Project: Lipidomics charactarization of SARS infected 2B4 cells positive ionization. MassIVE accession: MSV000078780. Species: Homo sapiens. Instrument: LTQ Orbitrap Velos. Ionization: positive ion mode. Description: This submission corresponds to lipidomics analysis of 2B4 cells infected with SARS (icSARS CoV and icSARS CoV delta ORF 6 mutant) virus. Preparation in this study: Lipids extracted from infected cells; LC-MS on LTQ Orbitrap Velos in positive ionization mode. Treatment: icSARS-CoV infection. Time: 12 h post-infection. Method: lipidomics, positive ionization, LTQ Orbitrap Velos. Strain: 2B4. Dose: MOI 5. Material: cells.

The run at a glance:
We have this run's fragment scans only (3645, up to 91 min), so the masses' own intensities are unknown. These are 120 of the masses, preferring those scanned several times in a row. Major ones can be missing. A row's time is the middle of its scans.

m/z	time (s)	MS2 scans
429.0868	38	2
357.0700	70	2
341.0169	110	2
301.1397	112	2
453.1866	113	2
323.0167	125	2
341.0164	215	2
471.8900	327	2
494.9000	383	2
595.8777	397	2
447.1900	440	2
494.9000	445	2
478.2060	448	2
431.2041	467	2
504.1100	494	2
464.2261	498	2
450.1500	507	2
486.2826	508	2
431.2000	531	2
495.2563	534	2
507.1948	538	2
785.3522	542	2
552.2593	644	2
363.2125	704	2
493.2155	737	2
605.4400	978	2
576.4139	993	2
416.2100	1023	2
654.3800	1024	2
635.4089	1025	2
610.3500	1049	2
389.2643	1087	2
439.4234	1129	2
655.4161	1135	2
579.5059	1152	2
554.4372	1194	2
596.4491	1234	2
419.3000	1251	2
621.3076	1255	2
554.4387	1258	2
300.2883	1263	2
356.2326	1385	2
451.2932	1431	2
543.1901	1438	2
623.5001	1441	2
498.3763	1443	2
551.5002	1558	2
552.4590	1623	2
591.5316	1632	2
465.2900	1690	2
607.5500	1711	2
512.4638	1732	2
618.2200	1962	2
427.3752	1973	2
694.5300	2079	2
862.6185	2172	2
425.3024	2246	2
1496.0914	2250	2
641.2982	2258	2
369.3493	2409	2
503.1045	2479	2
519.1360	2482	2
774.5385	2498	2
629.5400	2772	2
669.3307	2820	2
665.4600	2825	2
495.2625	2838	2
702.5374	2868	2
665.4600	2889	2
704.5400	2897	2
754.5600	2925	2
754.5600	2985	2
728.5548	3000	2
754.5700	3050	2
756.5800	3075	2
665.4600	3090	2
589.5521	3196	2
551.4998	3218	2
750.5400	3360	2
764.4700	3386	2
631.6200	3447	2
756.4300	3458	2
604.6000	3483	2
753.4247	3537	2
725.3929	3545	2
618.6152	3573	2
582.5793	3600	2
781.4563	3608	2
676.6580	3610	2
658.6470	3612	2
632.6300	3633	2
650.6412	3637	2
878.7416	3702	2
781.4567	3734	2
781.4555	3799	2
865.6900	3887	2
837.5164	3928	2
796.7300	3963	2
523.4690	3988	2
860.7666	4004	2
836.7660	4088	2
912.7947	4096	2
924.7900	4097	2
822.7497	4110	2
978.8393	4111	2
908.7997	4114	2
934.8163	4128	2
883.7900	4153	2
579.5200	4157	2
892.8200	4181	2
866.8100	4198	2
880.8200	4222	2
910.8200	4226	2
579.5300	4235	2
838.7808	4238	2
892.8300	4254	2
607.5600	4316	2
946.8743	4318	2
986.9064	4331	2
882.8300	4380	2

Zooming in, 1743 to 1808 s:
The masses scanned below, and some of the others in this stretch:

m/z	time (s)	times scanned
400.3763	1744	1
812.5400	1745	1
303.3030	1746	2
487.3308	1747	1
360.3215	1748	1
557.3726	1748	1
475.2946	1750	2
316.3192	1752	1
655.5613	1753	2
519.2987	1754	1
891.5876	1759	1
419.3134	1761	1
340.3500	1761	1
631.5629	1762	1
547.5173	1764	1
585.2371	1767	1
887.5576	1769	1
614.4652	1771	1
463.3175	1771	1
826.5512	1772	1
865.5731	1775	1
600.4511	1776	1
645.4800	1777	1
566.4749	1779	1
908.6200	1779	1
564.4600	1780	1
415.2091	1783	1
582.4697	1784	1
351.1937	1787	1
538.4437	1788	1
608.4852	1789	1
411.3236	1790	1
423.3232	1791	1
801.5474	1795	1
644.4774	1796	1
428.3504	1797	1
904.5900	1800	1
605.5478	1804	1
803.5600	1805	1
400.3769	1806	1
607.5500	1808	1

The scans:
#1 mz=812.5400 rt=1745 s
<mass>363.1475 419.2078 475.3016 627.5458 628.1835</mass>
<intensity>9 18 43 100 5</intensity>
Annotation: Tentative composition C44H79NO10P+.
Fragment ions:
- m/z 627.5458 C38H76O4P+
- m/z 419.2078 C26H29NO4+•

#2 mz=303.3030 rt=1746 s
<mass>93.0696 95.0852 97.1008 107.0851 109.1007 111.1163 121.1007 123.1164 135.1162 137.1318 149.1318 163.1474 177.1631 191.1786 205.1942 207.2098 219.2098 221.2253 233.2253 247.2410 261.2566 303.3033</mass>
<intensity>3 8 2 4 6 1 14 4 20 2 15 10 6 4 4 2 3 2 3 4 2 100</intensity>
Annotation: Ion formula C22H39+; adduct and structure open. (p = 1.00).
Fragment ions:
- m/z 303.3033 precursor
- m/z 261.2566 C19H33+
- m/z 247.2410 C18H31+
- m/z 233.2253 C17H29+
- m/z 221.2253 C16H29+
- m/z 219.2098 C16H27+
- m/z 207.2098 C15H27+
- m/z 205.1942 C15H25+
- m/z 191.1786 C14H23+
- m/z 177.1631 C13H21+
- m/z 163.1474 C12H19+
- m/z 149.1318 C11H17+
- m/z 137.1318 C10H17+
- m/z 135.1162 C10H15+
- m/z 123.1164 C9H15+
- m/z 121.1007 C9H13+
- m/z 111.1163 C8H15+
- m/z 109.1007 C8H13+
- m/z 107.0851 C8H11+
- m/z 97.1008 C7H13+
- m/z 95.0852 C7H11+
- m/z 93.0696 C7H9+
Chance of each structure for C22H38 [M+H]+:
- 0.11 CCC=CCC=CCC=CCC=CCCCCCCCCC (in silico)
- 0.89 other

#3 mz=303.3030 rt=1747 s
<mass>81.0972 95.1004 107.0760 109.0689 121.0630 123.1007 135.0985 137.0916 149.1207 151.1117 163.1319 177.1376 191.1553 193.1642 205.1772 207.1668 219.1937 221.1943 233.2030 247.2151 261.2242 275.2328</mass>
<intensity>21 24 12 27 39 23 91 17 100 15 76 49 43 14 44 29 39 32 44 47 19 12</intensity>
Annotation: Ion formula C22H39+; adduct and structure open. This scan alone may not settle the call. Much of the strong signal is not assigned to this ion.

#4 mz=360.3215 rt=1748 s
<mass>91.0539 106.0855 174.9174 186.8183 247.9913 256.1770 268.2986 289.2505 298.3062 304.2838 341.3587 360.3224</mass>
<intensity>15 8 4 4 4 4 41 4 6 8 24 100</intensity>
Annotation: Probably FA 22:1 amide, C22H43NO, as [M+Na]+. This ion alone may not settle the call. (p = 0.78).
Fragment ions:
- m/z 360.3224 precursor
- m/z 268.2986 C18H38N+
- m/z 91.0539 C7H7+

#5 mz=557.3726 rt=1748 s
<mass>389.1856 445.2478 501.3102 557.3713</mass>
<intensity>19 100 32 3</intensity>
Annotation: Losses from the precursor: C4H8 to 501.3102. Tentative formulas, best first: C34H54O4P+, score 0.43.

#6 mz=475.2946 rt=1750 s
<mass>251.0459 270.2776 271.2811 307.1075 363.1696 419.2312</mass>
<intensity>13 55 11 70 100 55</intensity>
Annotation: C28H44O4P+; most likely C28H43O4P as [M+H]+. No structure assigned. (p = 0.87).
Fragment ions:
- m/z 419.2312 C24H36O4P+
- m/z 363.1696 C20H28O4P+
- m/z 307.1075 C16H20O4P+
- m/z 251.0459 C12H12O4P+
Chance of each structure for C28H43O4P [M+H]+:
- 0.35 bis(2,4-ditert-butylphenyl) hydrogen phosphate, CC(C)(C)c1ccc(OP(=O)(O)Oc2ccc(C(C)(C)C)cc2C(C)(C)C)c(C(C)(C)C)c1
- 0.06 bis(3,5-ditert-butyl-4-hydroxyphenyl)phosphinic acid, CC(C)(C)c1cc(P(=O)(O)c2cc(C(C)(C)C)c(O)c(C(C)(C)C)c2)cc(C(C)(C)C)c1O
- 0.05 CC(C)(C)c1cc(-c2cc(C(C)(C)C)cc(C(C)(C)C)c2OP(O)O)c(O)c(C(C)(C)C)c1
- 0.05 bis(3,5-ditert-butylphenyl) hydrogen phosphate, CC(C)(C)c1cc(OP(=O)(O)Oc2cc(C(C)(C)C)cc(C(C)(C)C)c2)cc(C(C)(C)C)c1
- 0.04 CC(C)(C)c1cc(OPOc2cc(C(C)(C)C)c(O)c(C(C)(C)C)c2)cc(C(C)(C)C)c1O (in silico)
- 0.45 other

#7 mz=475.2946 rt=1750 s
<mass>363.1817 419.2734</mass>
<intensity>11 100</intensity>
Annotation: Ion formula C28H44O4P+; adduct and structure open. This scan alone may not settle the call.

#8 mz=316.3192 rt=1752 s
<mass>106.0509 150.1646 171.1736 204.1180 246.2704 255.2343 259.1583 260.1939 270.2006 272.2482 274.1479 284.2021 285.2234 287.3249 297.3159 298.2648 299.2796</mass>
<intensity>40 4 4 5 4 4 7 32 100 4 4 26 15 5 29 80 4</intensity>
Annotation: Tentative composition C19H42NO2+. This scan alone may not settle the call.

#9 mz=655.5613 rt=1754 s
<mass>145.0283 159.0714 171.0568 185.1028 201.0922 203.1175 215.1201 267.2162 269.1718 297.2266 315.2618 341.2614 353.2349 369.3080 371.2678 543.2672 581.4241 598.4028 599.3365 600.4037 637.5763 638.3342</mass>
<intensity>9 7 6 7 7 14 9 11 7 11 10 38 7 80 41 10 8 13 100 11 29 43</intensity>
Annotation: Ion formula C43H75O4+; adduct and structure open. This scan alone may not settle the call. Much of the strong signal is not assigned to this ion.

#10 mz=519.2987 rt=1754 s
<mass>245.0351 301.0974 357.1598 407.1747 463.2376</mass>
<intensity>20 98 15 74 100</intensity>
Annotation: Losses from the precursor: C4H8 to 463.2376. Tentative formulas, best first: C33H44O3P+, score 0.24.

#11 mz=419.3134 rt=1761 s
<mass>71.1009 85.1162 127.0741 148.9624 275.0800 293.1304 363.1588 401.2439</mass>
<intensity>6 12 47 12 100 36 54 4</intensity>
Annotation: Tentative composition C26H43O4+. This scan alone may not settle the call. Much of the strong signal is not assigned to this ion.

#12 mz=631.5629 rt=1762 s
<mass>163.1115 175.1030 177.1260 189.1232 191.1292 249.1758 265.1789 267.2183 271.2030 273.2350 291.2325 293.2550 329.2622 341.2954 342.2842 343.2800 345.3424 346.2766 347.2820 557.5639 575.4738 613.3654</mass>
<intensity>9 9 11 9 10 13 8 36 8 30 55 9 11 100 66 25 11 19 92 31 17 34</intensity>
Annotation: Ion formula C41H75O4+; adduct and structure open. This scan alone may not settle the call. Much of the strong signal is not assigned to this ion.

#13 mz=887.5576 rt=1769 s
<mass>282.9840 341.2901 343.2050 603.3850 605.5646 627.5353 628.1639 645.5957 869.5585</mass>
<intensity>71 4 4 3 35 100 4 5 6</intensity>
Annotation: Ion formula C45H85NaO13P+; adduct and structure open. This scan alone may not settle the call. (p = 0.97).
Fragment ions:
- m/z 605.5646 C43H73O+

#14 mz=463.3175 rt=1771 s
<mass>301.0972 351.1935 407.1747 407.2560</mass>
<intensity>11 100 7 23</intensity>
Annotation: Losses from the precursor: C4H8 to 407.2560. Tentative formulas, best first: C31H43O3+, score 0.47.

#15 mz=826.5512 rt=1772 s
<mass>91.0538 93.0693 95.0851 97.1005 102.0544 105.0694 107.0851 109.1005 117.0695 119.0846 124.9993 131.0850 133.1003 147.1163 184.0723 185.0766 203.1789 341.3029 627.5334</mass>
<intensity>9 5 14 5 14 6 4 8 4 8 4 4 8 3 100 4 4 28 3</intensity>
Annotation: Fragments with one fitting formula: 133.1003 C10H13+, 119.0846 C9H11+, 109.1005 C8H13+, 105.0694 C8H9+, 102.0544 C4H8NO2+, 95.0851 C7H11+, 91.0538 C7H7+.

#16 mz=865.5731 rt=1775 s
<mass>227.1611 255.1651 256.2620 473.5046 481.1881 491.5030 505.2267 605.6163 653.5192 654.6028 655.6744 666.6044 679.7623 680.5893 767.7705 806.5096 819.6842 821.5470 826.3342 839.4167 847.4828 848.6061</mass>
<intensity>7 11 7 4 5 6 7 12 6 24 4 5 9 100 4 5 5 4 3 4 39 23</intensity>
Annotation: Probably PI 36:1, C45H85O13P, as [M+H]+. This ion alone may not settle the call. (p = 0.79).
Fragment ions:
- m/z 653.5192 C35H73O10+
- m/z 473.5046 C34H65+

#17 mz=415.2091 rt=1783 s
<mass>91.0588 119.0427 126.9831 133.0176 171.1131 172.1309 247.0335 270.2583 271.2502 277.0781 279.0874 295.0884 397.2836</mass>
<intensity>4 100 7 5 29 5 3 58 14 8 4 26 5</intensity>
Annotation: Tentative composition C24H31O6+. This scan alone may not settle the call. Much of the strong signal is not assigned to this ion.

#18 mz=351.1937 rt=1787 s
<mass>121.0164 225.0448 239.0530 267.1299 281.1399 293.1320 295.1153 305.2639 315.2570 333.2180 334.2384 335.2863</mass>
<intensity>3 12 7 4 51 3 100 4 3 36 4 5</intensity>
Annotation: Ion formula C23H27O3+; adduct and structure open. This scan alone may not settle the call. Much of the strong signal is not assigned to this ion.

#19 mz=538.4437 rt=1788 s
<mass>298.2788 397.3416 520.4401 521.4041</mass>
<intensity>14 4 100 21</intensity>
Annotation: Tentative composition C32H60NO5+. This scan alone may not settle the call.

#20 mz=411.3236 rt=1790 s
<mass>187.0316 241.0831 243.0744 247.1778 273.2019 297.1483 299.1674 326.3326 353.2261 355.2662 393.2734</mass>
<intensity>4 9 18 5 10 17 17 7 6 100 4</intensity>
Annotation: Ion formula C28H43O2+; adduct and structure open. This scan alone may not settle the call.

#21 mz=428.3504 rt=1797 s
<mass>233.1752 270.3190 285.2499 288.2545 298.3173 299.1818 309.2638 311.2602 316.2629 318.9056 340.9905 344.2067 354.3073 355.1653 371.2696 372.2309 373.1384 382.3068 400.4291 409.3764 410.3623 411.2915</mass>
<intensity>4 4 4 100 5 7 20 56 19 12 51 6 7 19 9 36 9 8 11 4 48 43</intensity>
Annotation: Tentative composition C28H46NO2+. This scan alone may not settle the call. Much of the strong signal is not assigned to this ion.

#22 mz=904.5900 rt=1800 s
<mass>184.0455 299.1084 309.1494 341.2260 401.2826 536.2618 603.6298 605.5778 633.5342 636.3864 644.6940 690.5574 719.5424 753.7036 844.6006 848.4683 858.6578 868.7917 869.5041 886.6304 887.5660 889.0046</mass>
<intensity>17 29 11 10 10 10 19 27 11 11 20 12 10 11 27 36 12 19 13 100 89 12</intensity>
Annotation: Tentative composition C47H87NO13P+. This scan alone may not settle the call.

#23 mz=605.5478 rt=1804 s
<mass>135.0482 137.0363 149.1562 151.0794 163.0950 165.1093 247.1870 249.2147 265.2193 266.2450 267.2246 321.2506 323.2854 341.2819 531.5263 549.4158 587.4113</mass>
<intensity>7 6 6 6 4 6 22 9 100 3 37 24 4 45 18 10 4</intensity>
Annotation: Tentative composition C39H73O4+. This scan alone may not settle the call.

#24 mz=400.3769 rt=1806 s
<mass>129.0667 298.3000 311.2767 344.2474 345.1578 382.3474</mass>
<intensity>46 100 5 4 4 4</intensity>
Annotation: Tentative composition C24H50NO3+. This scan alone may not settle the call. Much of the strong signal is not assigned to this ion.

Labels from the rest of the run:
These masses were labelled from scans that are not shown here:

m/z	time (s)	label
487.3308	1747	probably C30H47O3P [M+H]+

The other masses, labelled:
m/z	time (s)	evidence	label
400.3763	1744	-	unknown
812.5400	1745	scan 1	tentatively C44H79NO10P+
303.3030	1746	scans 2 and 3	C22H39+
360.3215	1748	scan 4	likely FA 22:1 amide, C22H43NO [M+Na]+, usually a lab contaminant
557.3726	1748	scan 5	unknown
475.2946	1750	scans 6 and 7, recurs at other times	probably C28H43O4P [M+H]+ (perhaps background, or a peak's tail)
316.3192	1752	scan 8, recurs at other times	tentatively C19H42NO2+ (perhaps background, or a peak's tail)
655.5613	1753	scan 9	probably C43H75O4+ (the spectrum may be mixed)
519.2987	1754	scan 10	unknown
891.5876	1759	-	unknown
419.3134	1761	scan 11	tentatively C26H43O4+ (the spectrum may be mixed)
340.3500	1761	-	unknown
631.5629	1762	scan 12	probably C41H75O4+ (the spectrum may be mixed)
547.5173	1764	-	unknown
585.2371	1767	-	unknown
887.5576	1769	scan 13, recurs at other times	probably C45H85NaO13P+ (perhaps background, or a peak's tail)
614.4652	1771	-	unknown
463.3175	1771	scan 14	unknown
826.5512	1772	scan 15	unknown
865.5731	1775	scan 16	likely PI 36:1, C45H85O13P [M+H]+
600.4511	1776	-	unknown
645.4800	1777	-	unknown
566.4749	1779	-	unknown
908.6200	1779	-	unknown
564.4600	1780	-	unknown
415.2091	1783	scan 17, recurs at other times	tentatively C24H31O6+ (the spectrum may be mixed) (perhaps background, or a peak's tail)
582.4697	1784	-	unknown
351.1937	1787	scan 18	probably C23H27O3+ (the spectrum may be mixed)
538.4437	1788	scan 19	tentatively C32H60NO5+
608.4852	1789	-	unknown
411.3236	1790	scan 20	probably C28H43O2+
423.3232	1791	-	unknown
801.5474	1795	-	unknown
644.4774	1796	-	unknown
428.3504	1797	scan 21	tentatively C28H46NO2+ (the spectrum may be mixed)
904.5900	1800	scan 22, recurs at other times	tentatively C47H87NO13P+ (perhaps background, or a peak's tail)
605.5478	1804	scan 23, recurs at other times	tentatively C39H73O4+ (perhaps background, or a peak's tail)
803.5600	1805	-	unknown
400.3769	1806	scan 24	tentatively C24H50NO3+ (the spectrum may be mixed)
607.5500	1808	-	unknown